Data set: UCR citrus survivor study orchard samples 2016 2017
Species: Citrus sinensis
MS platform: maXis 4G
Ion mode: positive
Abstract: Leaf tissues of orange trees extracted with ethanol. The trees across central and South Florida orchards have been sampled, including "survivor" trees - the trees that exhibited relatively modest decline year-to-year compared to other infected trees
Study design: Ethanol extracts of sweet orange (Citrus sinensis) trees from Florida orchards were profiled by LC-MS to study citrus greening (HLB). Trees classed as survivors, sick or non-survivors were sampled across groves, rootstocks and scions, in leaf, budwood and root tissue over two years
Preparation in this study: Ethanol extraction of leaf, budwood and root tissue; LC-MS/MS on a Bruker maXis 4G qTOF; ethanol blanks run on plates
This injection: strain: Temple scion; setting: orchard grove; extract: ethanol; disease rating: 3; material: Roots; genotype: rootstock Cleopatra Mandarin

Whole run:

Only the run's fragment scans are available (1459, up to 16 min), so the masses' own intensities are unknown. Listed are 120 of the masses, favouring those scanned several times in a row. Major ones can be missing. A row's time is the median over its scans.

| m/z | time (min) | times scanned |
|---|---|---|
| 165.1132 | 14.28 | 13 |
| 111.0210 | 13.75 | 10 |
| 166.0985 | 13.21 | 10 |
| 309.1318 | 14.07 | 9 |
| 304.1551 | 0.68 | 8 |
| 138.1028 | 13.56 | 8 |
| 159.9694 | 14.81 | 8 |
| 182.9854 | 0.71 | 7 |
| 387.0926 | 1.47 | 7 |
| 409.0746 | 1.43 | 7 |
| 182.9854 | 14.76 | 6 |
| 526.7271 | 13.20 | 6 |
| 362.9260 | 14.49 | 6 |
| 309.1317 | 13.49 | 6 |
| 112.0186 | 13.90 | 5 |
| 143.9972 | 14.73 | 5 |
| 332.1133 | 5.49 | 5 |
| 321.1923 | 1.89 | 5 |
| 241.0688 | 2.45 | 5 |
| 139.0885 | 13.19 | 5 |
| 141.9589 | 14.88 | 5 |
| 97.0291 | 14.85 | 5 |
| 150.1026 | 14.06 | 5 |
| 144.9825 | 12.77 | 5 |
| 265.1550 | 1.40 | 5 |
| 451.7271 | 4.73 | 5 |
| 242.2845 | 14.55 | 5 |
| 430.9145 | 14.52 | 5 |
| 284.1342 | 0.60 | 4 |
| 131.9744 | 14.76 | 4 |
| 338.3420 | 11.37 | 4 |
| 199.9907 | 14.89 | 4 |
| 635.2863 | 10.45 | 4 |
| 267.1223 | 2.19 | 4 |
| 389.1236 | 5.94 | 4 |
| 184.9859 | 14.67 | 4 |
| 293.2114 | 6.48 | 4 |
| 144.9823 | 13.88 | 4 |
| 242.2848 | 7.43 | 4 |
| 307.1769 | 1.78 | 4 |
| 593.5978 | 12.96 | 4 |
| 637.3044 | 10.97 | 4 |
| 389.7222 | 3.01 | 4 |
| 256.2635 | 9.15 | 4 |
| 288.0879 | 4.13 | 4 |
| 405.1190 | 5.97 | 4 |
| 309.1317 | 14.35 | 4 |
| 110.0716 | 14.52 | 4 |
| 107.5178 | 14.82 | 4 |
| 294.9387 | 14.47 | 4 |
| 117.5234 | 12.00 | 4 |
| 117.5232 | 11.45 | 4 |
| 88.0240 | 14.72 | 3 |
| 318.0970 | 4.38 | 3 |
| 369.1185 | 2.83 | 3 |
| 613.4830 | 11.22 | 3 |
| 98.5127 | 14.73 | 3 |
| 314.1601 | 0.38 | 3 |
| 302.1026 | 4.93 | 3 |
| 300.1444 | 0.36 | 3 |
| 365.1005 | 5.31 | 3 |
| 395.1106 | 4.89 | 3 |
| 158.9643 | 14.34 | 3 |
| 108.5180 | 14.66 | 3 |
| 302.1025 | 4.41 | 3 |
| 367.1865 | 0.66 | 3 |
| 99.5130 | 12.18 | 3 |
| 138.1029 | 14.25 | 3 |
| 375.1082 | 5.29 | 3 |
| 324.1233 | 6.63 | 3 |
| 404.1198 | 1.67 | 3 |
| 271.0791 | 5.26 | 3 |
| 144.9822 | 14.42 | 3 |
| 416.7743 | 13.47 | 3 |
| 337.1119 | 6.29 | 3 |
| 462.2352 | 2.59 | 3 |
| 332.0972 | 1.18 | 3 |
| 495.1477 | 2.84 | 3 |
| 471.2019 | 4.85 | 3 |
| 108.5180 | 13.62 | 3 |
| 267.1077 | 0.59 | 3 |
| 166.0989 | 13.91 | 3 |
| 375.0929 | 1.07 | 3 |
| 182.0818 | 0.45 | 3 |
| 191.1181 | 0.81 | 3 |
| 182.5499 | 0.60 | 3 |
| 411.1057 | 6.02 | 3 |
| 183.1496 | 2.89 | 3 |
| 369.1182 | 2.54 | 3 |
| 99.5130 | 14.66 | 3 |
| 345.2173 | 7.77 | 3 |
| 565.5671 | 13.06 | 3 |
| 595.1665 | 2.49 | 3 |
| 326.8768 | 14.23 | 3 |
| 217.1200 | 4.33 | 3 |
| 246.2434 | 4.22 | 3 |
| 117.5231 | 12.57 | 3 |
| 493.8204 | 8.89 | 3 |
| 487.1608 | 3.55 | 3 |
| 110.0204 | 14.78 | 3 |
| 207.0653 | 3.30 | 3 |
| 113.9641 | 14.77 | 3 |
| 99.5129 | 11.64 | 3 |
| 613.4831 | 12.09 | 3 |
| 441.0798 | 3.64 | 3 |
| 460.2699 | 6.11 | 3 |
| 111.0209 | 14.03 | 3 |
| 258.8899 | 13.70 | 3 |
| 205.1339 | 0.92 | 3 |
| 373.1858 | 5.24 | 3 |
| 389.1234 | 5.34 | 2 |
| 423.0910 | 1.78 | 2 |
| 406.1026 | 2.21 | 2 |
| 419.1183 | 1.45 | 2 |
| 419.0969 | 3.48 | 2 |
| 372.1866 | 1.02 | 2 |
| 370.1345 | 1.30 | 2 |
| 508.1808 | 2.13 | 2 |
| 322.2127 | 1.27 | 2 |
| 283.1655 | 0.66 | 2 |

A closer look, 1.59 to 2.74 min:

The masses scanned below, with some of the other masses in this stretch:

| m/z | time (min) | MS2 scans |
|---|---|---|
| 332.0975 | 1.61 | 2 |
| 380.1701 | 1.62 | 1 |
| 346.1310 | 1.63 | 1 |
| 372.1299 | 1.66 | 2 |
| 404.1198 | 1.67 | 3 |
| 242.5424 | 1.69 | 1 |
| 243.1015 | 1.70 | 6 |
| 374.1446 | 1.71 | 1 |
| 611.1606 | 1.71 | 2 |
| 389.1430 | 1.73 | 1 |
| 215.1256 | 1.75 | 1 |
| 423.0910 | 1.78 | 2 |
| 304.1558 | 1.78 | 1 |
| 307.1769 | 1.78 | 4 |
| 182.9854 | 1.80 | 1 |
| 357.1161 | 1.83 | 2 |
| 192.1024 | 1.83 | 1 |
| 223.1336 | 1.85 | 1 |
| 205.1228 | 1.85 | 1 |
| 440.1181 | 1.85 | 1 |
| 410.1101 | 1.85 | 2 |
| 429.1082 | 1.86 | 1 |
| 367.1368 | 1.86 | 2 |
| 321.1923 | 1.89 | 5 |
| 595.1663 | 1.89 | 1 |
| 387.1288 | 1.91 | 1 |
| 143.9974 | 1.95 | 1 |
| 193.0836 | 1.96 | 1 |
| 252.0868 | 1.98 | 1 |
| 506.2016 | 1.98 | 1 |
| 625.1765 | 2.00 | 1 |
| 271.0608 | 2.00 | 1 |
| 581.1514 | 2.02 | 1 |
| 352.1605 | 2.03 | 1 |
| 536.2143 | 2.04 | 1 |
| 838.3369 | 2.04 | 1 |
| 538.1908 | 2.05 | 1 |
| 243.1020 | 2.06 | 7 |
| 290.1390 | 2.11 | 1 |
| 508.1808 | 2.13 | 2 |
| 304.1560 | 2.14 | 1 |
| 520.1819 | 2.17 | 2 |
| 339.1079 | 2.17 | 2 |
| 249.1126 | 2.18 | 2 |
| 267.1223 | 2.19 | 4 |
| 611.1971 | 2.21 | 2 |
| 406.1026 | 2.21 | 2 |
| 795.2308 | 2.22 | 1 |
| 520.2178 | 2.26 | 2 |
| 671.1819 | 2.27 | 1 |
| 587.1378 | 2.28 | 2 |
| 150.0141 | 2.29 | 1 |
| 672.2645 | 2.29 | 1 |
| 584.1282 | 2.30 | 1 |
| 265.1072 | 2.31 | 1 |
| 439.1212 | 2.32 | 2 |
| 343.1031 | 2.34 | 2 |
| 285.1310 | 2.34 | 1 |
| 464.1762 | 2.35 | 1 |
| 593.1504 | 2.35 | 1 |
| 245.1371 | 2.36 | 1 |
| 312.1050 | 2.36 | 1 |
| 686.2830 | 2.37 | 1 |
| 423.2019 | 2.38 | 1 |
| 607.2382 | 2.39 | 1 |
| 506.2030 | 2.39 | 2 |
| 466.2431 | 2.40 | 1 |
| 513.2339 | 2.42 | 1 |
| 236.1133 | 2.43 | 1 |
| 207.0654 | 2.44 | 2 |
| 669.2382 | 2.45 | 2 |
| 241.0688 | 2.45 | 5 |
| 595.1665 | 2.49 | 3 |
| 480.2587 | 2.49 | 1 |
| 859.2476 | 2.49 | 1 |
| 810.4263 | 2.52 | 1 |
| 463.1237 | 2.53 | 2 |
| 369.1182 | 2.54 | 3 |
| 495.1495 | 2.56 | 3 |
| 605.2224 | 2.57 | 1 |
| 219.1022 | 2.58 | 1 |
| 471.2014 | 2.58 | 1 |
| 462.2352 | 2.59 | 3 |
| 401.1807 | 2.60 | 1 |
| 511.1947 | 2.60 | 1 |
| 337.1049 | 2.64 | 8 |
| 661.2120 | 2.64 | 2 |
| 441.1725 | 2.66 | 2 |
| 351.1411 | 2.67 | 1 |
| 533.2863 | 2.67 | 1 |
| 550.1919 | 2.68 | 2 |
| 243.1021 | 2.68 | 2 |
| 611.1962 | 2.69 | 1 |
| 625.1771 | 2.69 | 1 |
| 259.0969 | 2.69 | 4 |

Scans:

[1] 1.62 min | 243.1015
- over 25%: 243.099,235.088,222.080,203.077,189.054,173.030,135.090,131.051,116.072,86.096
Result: Fragments with one fitting formula: 86.096 C5H12N+. Commonly read as 86.096 (leucine or isoleucine immonium), though other structures fit.

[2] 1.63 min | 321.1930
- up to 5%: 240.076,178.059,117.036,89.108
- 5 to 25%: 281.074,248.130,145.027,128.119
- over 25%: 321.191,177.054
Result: Ion C16H25N4O3+, likely [M+H]+ of C16H24N4O3; structure open. Estimated probability 0.75. Class: Cinnamic acids and derivatives.
Structure candidates for C16H24N4O3 [M+H]+, most likely first:
  COc1cc(C=CC(=O)NCCCCCNC(=N)N)ccc1O (in silico): 0.14
  COc1cc(C=CC(=O)NCCCCN(C)C(=N)N)ccc1O (in silico): 0.04
  something else: 0.82
Annotated peaks:
  89.108: C4H13N2+
  128.119: C6H14N3+ (C10H11NO3 lost)
  248.130: C14H18NO3+ (C2H7N3 lost)
  321.191: C16H25N4O3+ precursor

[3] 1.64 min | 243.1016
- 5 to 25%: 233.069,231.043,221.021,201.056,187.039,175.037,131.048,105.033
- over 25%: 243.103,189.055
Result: Ion formula C15H15O3+; adduct and structure open.

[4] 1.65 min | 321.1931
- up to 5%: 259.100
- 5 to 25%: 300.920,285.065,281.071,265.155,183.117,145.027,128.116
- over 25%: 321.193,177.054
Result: Ion C16H25N4O3+, likely [M+H]+ of C16H24N4O3; structure open. Estimated probability 0.75. Class: Cinnamic acids and derivatives.
Structure candidates for C16H24N4O3 [M+H]+, most likely first:
  COc1cc(C=CC(=O)NCCCCCNC(=N)N)ccc1O (in silico): 0.11
  CNCCCCN=C(N)NC(=O)C=Cc1ccc(O)c(OC)c1: 0.05
  something else: 0.84
Annotated peaks:
  177.054: C10H9O3+ (C6H16N4 lost)
  183.117: C14H15+ (C2H10N4O3 lost)
  265.155: C14H21N2O3+ (C2H4N2 lost)
  321.193: C16H25N4O3+ precursor

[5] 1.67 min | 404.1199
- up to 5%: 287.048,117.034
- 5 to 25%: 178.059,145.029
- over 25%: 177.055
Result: Likely O-Feruloylgalactaric acid, COc1cc(C=CC(=O)OC(C(=O)O)C(O)C(O)C(O)C(=O)O)ccc1O (C16H18O11, [M+NH4]+). Estimated probability 0.82. Class: Organooxygen compounds.
Structure candidates for C16H18O11 [M+NH4]+, most likely first:
  O-Feruloylgalactaric acid, COc1cc(C=CC(=O)OC(C(=O)O)C(O)C(O)C(O)C(=O)O)ccc1O: 0.82
  something else: 0.18
Annotated peaks:
  117.034: C8H5O+
  145.029: C9H5O2+
  177.055: C10H9O3+ feruloyl acylium

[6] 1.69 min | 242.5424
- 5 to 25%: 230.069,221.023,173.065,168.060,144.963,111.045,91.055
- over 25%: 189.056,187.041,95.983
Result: No confident match or formula.

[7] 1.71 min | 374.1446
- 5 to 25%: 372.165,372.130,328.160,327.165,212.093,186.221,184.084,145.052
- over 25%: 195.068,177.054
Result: Ion formula C16H24NO9+; adduct and structure open. Estimated probability 0.96.
Annotated peaks:
  177.054: C10H9O3+ (C6H15NO6 lost)
  212.093: C10H14NO4+ (C6H10O5 lost)

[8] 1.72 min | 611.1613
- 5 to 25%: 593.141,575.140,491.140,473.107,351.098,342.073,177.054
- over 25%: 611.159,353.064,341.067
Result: Best ion formula, uncertain: C27H31O16+. Estimated probability 0.87.
Annotated peaks:
  177.054: C10H9O3+
  341.067: C18H13O7+
  353.064: C19H13O7+
  473.107: C23H21O11+ (C4H10O5 lost)
  491.140: C20H27O14+ (C7H4O2 lost)
  575.140: C27H27O14+ (2 H2O lost)
  611.159: C27H31O16+ precursor

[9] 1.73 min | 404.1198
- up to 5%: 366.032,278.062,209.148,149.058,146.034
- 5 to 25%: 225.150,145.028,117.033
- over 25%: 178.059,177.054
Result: Likely O-Feruloylgalactaric acid, COc1cc(C=CC(=O)OC(C(=O)O)C(O)C(O)C(O)C(=O)O)ccc1O (C16H18O11, [M+NH4]+). Estimated probability 0.78.
Structure candidates for C16H18O11 [M+NH4]+, most likely first:
  O-Feruloylgalactaric acid, COc1cc(C=CC(=O)OC(C(=O)O)C(O)C(O)C(O)C(=O)O)ccc1O: 0.78
  something else: 0.22
Annotated peaks:
  117.033: C8H5O+
  145.028: C9H5O2+
  177.054: C10H9O3+ feruloyl acylium
  225.150: C13H21O3+ (C3HNO8 lost)

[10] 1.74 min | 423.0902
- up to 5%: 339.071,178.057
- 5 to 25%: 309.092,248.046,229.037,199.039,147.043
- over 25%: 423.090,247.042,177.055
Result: Ion formula C17H20NaO11+; adduct and structure open. Estimated probability 0.98.
Structure candidates for C17H20O11 [M+Na]+, most likely first:
  COc1cc(C=CC(=O)OC(C(=O)O)C(O)C(OC)C(O)C(=O)O)ccc1O: 0.20
  something else: 0.80
Annotated peaks:
  147.043: C7H8NaO2+
  177.055: C10H9O3+
  199.039: C12H7O3+
  247.042: C7H12NaO8+ (C10H8O3 lost)
  423.090: C17H20NaO11+ precursor

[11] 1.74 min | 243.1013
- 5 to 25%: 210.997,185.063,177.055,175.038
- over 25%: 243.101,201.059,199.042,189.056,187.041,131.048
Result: Ion formula C15H15O3+; adduct and structure open.

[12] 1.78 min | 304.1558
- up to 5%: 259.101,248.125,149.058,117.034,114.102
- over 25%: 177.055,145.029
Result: Ion formula C17H22NO4+; adduct and structure open. Estimated probability 0.99.
Annotated peaks:
  145.029: C9H5O2+ (C8H17NO2 lost)
  177.055: C10H9O3+ (C7H13NO lost)

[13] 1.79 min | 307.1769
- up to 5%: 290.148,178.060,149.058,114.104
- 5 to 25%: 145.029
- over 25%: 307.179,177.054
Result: Likely Feruloyl agmatine, COc1cc(C=CC(=O)NCCCCNC(=N)N)ccc1O (C15H22N4O3, [M+H]+). Estimated probability 0.85. Class: Cinnamic acids and derivatives.
Structure candidates for C15H22N4O3 [M+H]+, most likely first:
  Feruloyl agmatine, COc1cc(C=CC(=O)NCCCCNC(=N)N)ccc1O: 0.85
  something else: 0.15
Annotated peaks:
  145.029: C9H5O2+ (C6H18N4O lost)
  177.054: C10H9O3+ feruloyl acylium
  307.179: C15H23N4O3+ precursor

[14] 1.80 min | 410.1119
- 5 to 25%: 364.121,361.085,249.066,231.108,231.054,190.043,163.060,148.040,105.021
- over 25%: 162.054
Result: Ion C18H20NO10+, likely [M+H]+ of C18H19NO10; structure open. This scan alone may not settle the call. Estimated probability 0.71.
Annotated peaks:
  148.040: C8H6NO2+
  162.054: C9H8NO2+

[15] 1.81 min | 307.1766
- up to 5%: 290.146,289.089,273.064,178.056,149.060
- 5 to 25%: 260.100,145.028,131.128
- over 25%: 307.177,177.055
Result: Ion C15H23N4O3+, likely [M+H]+ of C15H22N4O3; structure open. Estimated probability 0.98. Class: Cinnamic acids and derivatives.
Structure candidates for C15H22N4O3 [M+H]+, most likely first:
  Feruloyl agmatine, COc1cc(C=CC(=O)NCCCCNC(=N)N)ccc1O: 0.14
  something else: 0.86
Annotated peaks:
  131.128: C5H15N4+ (C10H8O3 lost)
  145.028: C9H5O2+ (C6H18N4O lost)
  149.060: C9H9O2+ (C6H14N4O lost)
  177.055: C10H9O3+ (C5H14N4 lost)
  307.177: C15H23N4O3+ precursor

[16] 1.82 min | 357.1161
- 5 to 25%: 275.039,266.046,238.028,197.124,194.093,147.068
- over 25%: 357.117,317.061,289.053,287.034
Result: Best ion formula, uncertain: C16H21O9+. This scan alone may not settle the call. Much of the strong signal is not assigned to this ion.

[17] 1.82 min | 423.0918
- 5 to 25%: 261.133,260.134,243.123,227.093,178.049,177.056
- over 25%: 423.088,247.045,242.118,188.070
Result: Ion formula C17H20NaO11+; adduct and structure open. This scan alone may not settle the call.

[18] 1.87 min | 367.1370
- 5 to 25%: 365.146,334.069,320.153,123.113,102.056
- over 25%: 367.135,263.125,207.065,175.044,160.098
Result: Best ion formula, uncertain: C16H24NaO8+. This scan alone may not settle the call.

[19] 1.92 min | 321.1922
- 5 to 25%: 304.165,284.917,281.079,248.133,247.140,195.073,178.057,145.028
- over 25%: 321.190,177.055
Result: Ion C16H25N4O3+, likely [M+H]+ of C16H24N4O3; structure open.

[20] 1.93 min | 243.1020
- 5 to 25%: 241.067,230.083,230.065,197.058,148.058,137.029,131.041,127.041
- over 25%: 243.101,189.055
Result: Best ion formula, uncertain: C15H15O3+.

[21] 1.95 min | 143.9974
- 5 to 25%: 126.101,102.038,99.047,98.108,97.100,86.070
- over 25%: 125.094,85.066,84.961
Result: No confident match or formula.

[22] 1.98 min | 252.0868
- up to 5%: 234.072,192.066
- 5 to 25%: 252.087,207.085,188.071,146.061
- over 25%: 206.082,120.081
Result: Ion formula C12H14NO5+; adduct and structure open. Estimated probability 1.00. Class: Carboxylic acids and derivatives.
Annotated peaks:
  120.081: C8H10N+ (C4H4O5 lost)
  146.061: C9H8NO+ (C3H6O4 lost)
  188.071: C11H10NO2+ (CH2O2 + H2O lost)
  192.066: C10H10NO3+ (C2H4O2 lost)
  206.082: C11H12NO3+ (CH2O2 lost)
  252.087: C12H14NO5+ precursor

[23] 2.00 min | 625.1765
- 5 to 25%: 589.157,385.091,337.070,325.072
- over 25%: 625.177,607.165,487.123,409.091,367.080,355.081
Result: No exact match. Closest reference: 5,7-dihydroxy-3-(4-hydroxyphenyl)-6,8-bis[3,4,5-trihydroxy-6-(hydroxymethyl)oxan-2-yl]chromen-4-one, O=c1c(-c2ccc(O)cc2)coc2c(C3OC(CO)C(O)C(O)C3O)c(O)c(C3OC(CO)C(O)C(O)C3O)c(O)c12 ([M+H]+ 595.1657), shifted by +30.0106 (+CH2O). That gives C28H32O16 ([M+H]+). The scaffold is a hypothesis.
Annotated peaks:
  325.072: C18H13O6+
  337.070: C19H13O6+
  355.081: C19H15O7+
  367.080: C20H15O7+
  385.091: C20H17O8+
  487.123: C24H23O11+ (C4H10O5 lost)
  589.157: C28H29O14+ (2 H2O lost)
  607.165: C28H31O15+ (H2O lost)
  625.177: C28H33O16+ precursor

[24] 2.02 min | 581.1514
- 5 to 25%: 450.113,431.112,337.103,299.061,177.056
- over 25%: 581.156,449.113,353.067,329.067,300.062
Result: Ion formula C26H29O15+; adduct and structure open. Estimated probability 0.99.
Annotated peaks:
  177.056: C10H9O3+
  299.061: C9H15O11+
  329.067: C17H13O7+
  353.067: C19H13O7+
  431.112: C25H19O7+
  581.156: C26H29O15+ precursor

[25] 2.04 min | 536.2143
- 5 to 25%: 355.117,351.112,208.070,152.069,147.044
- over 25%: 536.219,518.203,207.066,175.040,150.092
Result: Ion C26H34NO11+, likely [M+H]+ of C26H33NO11; structure open. Estimated probability 0.91. Class: Cinnamic acids and derivatives.
Structure candidates for C26H33NO11 [M+H]+, most likely first:
  CNCC(O)c1ccc(OC2OC(COC(=O)C=Cc3cc(OC)c(O)c(OC)c3)C(O)C(O)C2O)cc1 (in silico): 0.14
  something else: 0.86
Annotated peaks:
  147.044: C9H7O2+
  150.092: C9H12NO+
  175.040: C10H7O3+
  207.066: C11H11O4+
  355.117: C20H19O6+ (C6H15NO5 lost)
  518.203: C26H32NO10+ (H2O lost)
  536.219: C26H34NO11+ precursor

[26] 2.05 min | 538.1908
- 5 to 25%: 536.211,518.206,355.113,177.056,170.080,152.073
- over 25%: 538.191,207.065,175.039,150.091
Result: Ion C25H32NO12+, likely [M+H]+ of C25H31NO12; structure open. Estimated probability 0.95.
Structure candidates for C25H31NO12 [M+H]+, most likely first:
  COc1cc(C=CC(=O)OCC2OC(OCc3cnc(C)c(O)c3CO)C(O)C(O)C2O)cc(OC)c1O (in silico): 0.18
  something else: 0.82
Annotated peaks:
  150.091: C9H12NO+
  170.080: C8H12NO3+
  175.039: C10H7O3+
  177.056: C10H9O3+
  207.065: C11H11O4+
  538.191: C25H32NO12+ precursor

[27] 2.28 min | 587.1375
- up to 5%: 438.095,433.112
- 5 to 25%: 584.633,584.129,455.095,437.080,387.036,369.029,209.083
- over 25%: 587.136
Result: Ion C26H28NaO14+, likely [M+Na]+ of C26H28O14; structure open. Estimated probability 0.94.
Annotated peaks:
  455.095: C21H20NaO10+ (C5H8O4 lost)
  587.136: C26H28NaO14+ precursor

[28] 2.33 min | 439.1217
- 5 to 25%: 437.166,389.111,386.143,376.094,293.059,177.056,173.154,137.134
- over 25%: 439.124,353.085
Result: Ion formula C18H24NaO11+; adduct and structure open. This scan alone may not settle the call.

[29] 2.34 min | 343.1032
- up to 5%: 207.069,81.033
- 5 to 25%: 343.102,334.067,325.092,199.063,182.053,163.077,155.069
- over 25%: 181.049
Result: Best ion formula, uncertain: C15H19O9+. This scan alone may not settle the call. Estimated probability 0.79.
Annotated peaks:
  81.033: C5H5O+
  155.069: C8H11O3+ (C7H8O6 lost)
  181.049: C9H9O4+ (C6H10O5 lost)
  325.092: C15H17O8+ (H2O lost)
  343.102: C15H19O9+ precursor

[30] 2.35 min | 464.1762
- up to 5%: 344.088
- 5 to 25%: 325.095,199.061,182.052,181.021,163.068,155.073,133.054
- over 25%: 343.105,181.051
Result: Ion formula C19H30NO12+; adduct and structure open. Estimated probability 0.99.
Annotated peaks:
  181.051: C9H9O4+
  199.061: C9H11O5+

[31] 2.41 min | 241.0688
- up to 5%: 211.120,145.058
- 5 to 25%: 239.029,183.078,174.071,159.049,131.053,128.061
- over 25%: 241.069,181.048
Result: Best ion formula, uncertain: C9H14NaO6+. This scan alone may not settle the call.

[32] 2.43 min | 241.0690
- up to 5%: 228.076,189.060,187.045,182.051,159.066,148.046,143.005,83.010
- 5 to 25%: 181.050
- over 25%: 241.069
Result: [M+Na]+ of C9H14O6; best candidate, uncertain: triacetin, CC(=O)OCC(COC(C)=O)OC(C)=O. Estimated probability 0.57.
Structure candidates for C9H14O6 [M+Na]+, most likely first:
  triacetin, CC(=O)OCC(COC(C)=O)OC(C)=O: 0.57
  dimethyl 3-acetyloxypentanedioate, COC(=O)CC(CC(=O)OC)OC(C)=O: 0.08
  something else: 0.35
Annotated peaks:
  83.010: C2H4NaO2+ (C7H10O4 lost)
  159.066: C7H11O4+ (C2H3NaO2 lost)
  181.050: C9H9O4+
  241.069: C9H14NaO6+ precursor

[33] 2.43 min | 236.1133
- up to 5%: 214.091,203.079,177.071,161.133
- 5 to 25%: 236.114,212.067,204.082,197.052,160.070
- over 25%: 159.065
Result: Appears at about the same time as scan 32, and the two masses fit one molecule, C9H14O6, as [M+Na]+ there and [M+NH4]+ here. Likely triacetin, CC(=O)OCC(COC(C)=O)OC(C)=O (C9H14O6, [M+NH4]+). This scan alone may not settle the call. Estimated probability 0.84.
Structure candidates for C9H14O6 [M+NH4]+, most likely first:
  triacetin, CC(=O)OCC(COC(C)=O)OC(C)=O: 0.84
  something else: 0.16
Annotated peaks:
  159.065: C7H11O4+ (C2H7NO2 lost)
  236.114: C9H18NO6+ precursor

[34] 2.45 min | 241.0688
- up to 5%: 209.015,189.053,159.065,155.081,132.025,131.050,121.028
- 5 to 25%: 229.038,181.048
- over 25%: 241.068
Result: Elutes with scan 33, and the two masses fit one molecule, C9H14O6, as [M+NH4]+ there and [M+Na]+ here. [M+Na]+ of C9H14O6; best candidate, uncertain: triacetin, CC(=O)OCC(COC(C)=O)OC(C)=O. Estimated probability 0.57.
Structure candidates for C9H14O6 [M+Na]+, most likely first:
  triacetin, CC(=O)OCC(COC(C)=O)OC(C)=O: 0.57
  something else: 0.43
Annotated peaks:
  121.028: C7H5O2+
  131.050: C9H7O+
  159.065: C7H11O4+ (C2H3NaO2 lost)
  181.048: C7H10NaO4+ (C2H4O2 lost)
  241.068: C9H14NaO6+ precursor

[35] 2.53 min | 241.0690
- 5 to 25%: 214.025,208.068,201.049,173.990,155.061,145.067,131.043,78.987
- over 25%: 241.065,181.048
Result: Elutes with scan 33, and together they fit one molecule, C9H14O6, as [M+NH4]+ there and [M+Na]+ here. Without that clue: Mass differences fit C2H4O2 to 181.048.

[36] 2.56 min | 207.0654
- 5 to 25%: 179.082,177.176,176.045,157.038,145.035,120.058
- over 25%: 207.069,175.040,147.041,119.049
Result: Mass differences fit CH4O to 175.040.

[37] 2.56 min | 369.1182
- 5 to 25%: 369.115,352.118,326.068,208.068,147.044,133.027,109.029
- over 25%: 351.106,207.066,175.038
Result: Ion C17H21O9+, likely [M+H]+ of C17H20O9; structure open. Estimated probability 0.74.
Annotated peaks:
  109.029: C6H5O2+
  133.027: C8H5O2+
  147.044: C9H7O2+
  175.038: C10H7O3+ (C7H14O6 lost)
  207.066: C11H11O4+ (C6H10O5 lost)
  351.106: C17H19O8+ (H2O lost)
  369.115: C17H21O9+ precursor

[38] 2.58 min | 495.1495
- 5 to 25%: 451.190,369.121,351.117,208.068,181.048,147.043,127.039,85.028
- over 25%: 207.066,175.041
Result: Best ion formula, uncertain: C23H27O12+. Estimated probability 0.65.
Structure candidates for C23H26O12 [M+H]+, most likely first:
  Peruvianoside II, COc1cc(C2CC(=O)c3c(cc(O)cc3OC3OC(CO)C(O)C(O)C3O)O2)cc(OC)c1O: 0.09
  COc1cc(C(=O)C(=Cc2c(O)cc(O)cc2O)C2OC(CO)C(O)C(O)C2O)cc(OC)c1O: 0.04
  COc1cc(C2CC(=O)c3c(O)cc(OC4OC(CO)C(O)C(O)C4O)cc3O2)cc(OC)c1O: 0.03
  something else: 0.84
Annotated peaks:
  85.028: C4H5O2+
  127.039: C6H7O3+
  147.043: C9H7O2+
  181.048: C9H9O4+
  207.066: C11H11O4+
  369.121: C17H21O9+ (C6H6O3 lost)

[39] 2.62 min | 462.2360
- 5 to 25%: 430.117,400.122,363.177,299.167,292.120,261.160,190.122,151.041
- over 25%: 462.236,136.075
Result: Ion C22H32N5O6+, likely [M+H]+ of C22H31N5O6; structure open. Estimated probability 0.93. Class: Carboxylic acids and derivatives. This scan alone may not settle the call.
Annotated peaks:
  151.041: C8H7O3+
  190.122: C12H16NO+
  261.160: C15H21N2O2+
  292.120: C15H18NO5+ (C7H14N4O lost)
  299.167: C19H23O3+ (C3H9N5O3 lost)
  462.236: C22H32N5O6+ precursor

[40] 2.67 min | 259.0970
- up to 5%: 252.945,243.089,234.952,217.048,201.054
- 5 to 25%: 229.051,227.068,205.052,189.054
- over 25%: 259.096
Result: Ion formula C15H15O4+; adduct and structure open.

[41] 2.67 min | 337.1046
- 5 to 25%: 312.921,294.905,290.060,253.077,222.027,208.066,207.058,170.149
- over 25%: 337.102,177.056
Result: Unassigned.

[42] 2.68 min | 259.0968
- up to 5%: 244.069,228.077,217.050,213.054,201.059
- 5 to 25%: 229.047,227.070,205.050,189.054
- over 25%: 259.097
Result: Ion formula C15H15O4+; adduct and structure open. This scan alone may not settle the call. Estimated probability 0.96.
Annotated peaks:
  189.054: C11H9O3+ (C4H6O lost)
  205.050: C11H9O4+ (C4H6 lost)
  213.054: C13H9O3+ (C2H6O lost)
  217.050: C12H9O4+ (C3H6 lost)
  227.070: C14H11O3+ (CH4O lost)
  259.097: C15H15O4+ precursor

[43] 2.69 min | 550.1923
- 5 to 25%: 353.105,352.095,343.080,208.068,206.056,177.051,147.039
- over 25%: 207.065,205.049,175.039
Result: Best ion formula, uncertain: C26H32NO12+. Estimated probability 0.61.
Annotated peaks:
  175.039: C10H7O3+
  205.049: C11H9O4+
  207.065: C11H11O4+
  343.080: C18H15O7+

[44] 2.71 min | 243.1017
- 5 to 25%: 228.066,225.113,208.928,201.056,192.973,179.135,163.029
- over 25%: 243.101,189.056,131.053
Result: Ion formula C15H15O3+; adduct and structure open.

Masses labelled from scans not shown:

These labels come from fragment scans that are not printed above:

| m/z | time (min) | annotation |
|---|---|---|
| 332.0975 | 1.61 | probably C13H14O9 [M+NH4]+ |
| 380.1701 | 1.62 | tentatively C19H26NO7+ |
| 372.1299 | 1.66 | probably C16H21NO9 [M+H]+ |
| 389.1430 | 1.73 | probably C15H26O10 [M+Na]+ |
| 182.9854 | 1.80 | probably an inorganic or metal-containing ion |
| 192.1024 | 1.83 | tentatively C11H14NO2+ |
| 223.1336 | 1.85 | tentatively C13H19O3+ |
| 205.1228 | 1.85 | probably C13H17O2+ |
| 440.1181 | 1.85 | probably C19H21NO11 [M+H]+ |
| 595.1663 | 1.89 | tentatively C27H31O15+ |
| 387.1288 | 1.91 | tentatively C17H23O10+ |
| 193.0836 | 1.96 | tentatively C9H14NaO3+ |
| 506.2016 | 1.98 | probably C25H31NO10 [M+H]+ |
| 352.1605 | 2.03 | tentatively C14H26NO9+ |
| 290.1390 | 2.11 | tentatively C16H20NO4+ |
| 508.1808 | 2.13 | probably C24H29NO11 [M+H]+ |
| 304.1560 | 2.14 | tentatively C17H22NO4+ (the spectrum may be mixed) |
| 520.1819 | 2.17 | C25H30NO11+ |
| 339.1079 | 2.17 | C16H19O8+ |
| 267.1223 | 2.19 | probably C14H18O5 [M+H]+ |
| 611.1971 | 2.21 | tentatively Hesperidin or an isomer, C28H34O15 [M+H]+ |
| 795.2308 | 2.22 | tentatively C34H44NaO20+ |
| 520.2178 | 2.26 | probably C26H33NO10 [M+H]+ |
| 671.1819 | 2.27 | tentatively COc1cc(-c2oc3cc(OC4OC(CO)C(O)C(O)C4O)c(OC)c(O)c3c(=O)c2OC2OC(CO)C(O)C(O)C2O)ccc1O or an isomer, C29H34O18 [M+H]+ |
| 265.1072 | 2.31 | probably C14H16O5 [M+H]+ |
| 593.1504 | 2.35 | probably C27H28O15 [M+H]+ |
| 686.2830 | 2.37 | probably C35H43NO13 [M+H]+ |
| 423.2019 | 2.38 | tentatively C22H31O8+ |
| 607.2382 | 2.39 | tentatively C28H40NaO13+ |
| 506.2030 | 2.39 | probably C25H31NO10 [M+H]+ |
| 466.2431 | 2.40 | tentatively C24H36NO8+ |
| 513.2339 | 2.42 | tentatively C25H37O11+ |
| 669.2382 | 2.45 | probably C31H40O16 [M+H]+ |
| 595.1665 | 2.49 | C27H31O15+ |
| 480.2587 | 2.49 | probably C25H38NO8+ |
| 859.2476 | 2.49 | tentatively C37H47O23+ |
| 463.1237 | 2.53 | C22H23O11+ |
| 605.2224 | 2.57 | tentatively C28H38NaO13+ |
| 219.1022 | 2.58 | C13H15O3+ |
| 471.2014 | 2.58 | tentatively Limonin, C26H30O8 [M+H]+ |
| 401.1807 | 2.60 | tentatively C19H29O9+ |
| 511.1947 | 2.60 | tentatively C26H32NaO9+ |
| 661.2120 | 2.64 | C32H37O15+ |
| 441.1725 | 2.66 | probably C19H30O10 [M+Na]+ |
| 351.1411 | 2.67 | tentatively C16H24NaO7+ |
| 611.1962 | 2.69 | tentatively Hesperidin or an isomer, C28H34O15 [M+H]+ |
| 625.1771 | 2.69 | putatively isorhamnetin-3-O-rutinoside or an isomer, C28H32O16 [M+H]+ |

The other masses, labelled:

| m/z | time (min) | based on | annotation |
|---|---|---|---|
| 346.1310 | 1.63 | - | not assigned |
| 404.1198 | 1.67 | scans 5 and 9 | likely O-Feruloylgalactaric acid, C16H18O11 [M+NH4]+ |
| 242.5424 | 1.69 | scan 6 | not assigned |
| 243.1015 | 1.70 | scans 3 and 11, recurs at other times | probably C15H15O3+ (perhaps background, or a peak's tail) |
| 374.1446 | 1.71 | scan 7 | C16H24NO9+ |
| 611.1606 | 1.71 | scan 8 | tentatively C27H31O16+ |
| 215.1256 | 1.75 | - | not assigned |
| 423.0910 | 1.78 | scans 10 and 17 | C17H20NaO11+ |
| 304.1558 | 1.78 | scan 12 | C17H22NO4+ |
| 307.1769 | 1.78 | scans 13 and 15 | likely Feruloyl agmatine, C15H22N4O3 [M+H]+ |
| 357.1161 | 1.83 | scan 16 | tentatively C16H21O9+ (the spectrum may be mixed) |
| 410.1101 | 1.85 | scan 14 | probably C18H19NO10 [M+H]+ |
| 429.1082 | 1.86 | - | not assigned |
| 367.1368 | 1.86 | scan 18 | tentatively C16H24NaO8+ |
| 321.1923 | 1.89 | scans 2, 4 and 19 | probably C16H24N4O3 [M+H]+ |
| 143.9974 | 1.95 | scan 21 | not assigned |
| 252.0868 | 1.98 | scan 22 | C12H14NO5+ |
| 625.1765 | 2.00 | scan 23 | probably C28H32O16 [M+H]+ |
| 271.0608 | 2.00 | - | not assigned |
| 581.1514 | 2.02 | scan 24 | C26H29O15+ |
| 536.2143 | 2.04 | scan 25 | probably C26H33NO11 [M+H]+ |
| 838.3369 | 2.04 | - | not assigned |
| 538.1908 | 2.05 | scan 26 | probably C25H31NO12 [M+H]+ |
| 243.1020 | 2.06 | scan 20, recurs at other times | tentatively C15H15O3+ (perhaps background, or a peak's tail) |
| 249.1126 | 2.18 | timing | probably [M+H-H2O]+ of the molecule that gives 267.1223 (C14H18O5) |
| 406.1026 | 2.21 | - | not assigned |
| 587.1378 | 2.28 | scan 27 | probably C26H28O14 [M+Na]+ |
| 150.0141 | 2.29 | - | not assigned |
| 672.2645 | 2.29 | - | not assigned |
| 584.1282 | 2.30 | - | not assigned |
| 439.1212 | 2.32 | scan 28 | probably C18H24NaO11+ |
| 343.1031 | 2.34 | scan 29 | tentatively C15H19O9+ |
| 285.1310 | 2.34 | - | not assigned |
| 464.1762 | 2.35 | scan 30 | C19H30NO12+ |
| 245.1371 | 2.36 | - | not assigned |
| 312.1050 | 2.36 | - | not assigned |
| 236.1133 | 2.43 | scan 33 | likely triacetin, C9H14O6 [M+NH4]+ |
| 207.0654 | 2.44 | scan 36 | not assigned |
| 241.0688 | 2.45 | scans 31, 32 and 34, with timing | probably [M+Na]+ of the molecule that gives 236.1133 (likely triacetin) |
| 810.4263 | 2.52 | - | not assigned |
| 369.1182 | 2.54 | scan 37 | probably C17H20O9 [M+H]+ |
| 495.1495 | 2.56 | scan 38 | tentatively C23H27O12+ |
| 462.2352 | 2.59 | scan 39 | probably C22H31N5O6 [M+H]+ |
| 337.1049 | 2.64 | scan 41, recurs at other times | not assigned (perhaps background, or a peak's tail) |
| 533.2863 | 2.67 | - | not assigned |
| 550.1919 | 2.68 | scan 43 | tentatively C26H32NO12+ |
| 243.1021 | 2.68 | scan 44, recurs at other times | probably C15H15O3+ (perhaps background, or a peak's tail) |
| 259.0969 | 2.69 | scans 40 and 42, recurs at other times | probably C15H15O4+ (perhaps background, or a peak's tail) |

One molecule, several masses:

- At 2.19 min, 2 masses probably come from one molecule, C14H18O5: 267.1223 [M+H]+ and 249.1126 [M+H-H2O]+.
- At 2.43 min, 2 masses probably come from one molecule, likely triacetin (C9H14O6): 236.1133 [M+NH4]+ and 241.0688 [M+Na]+.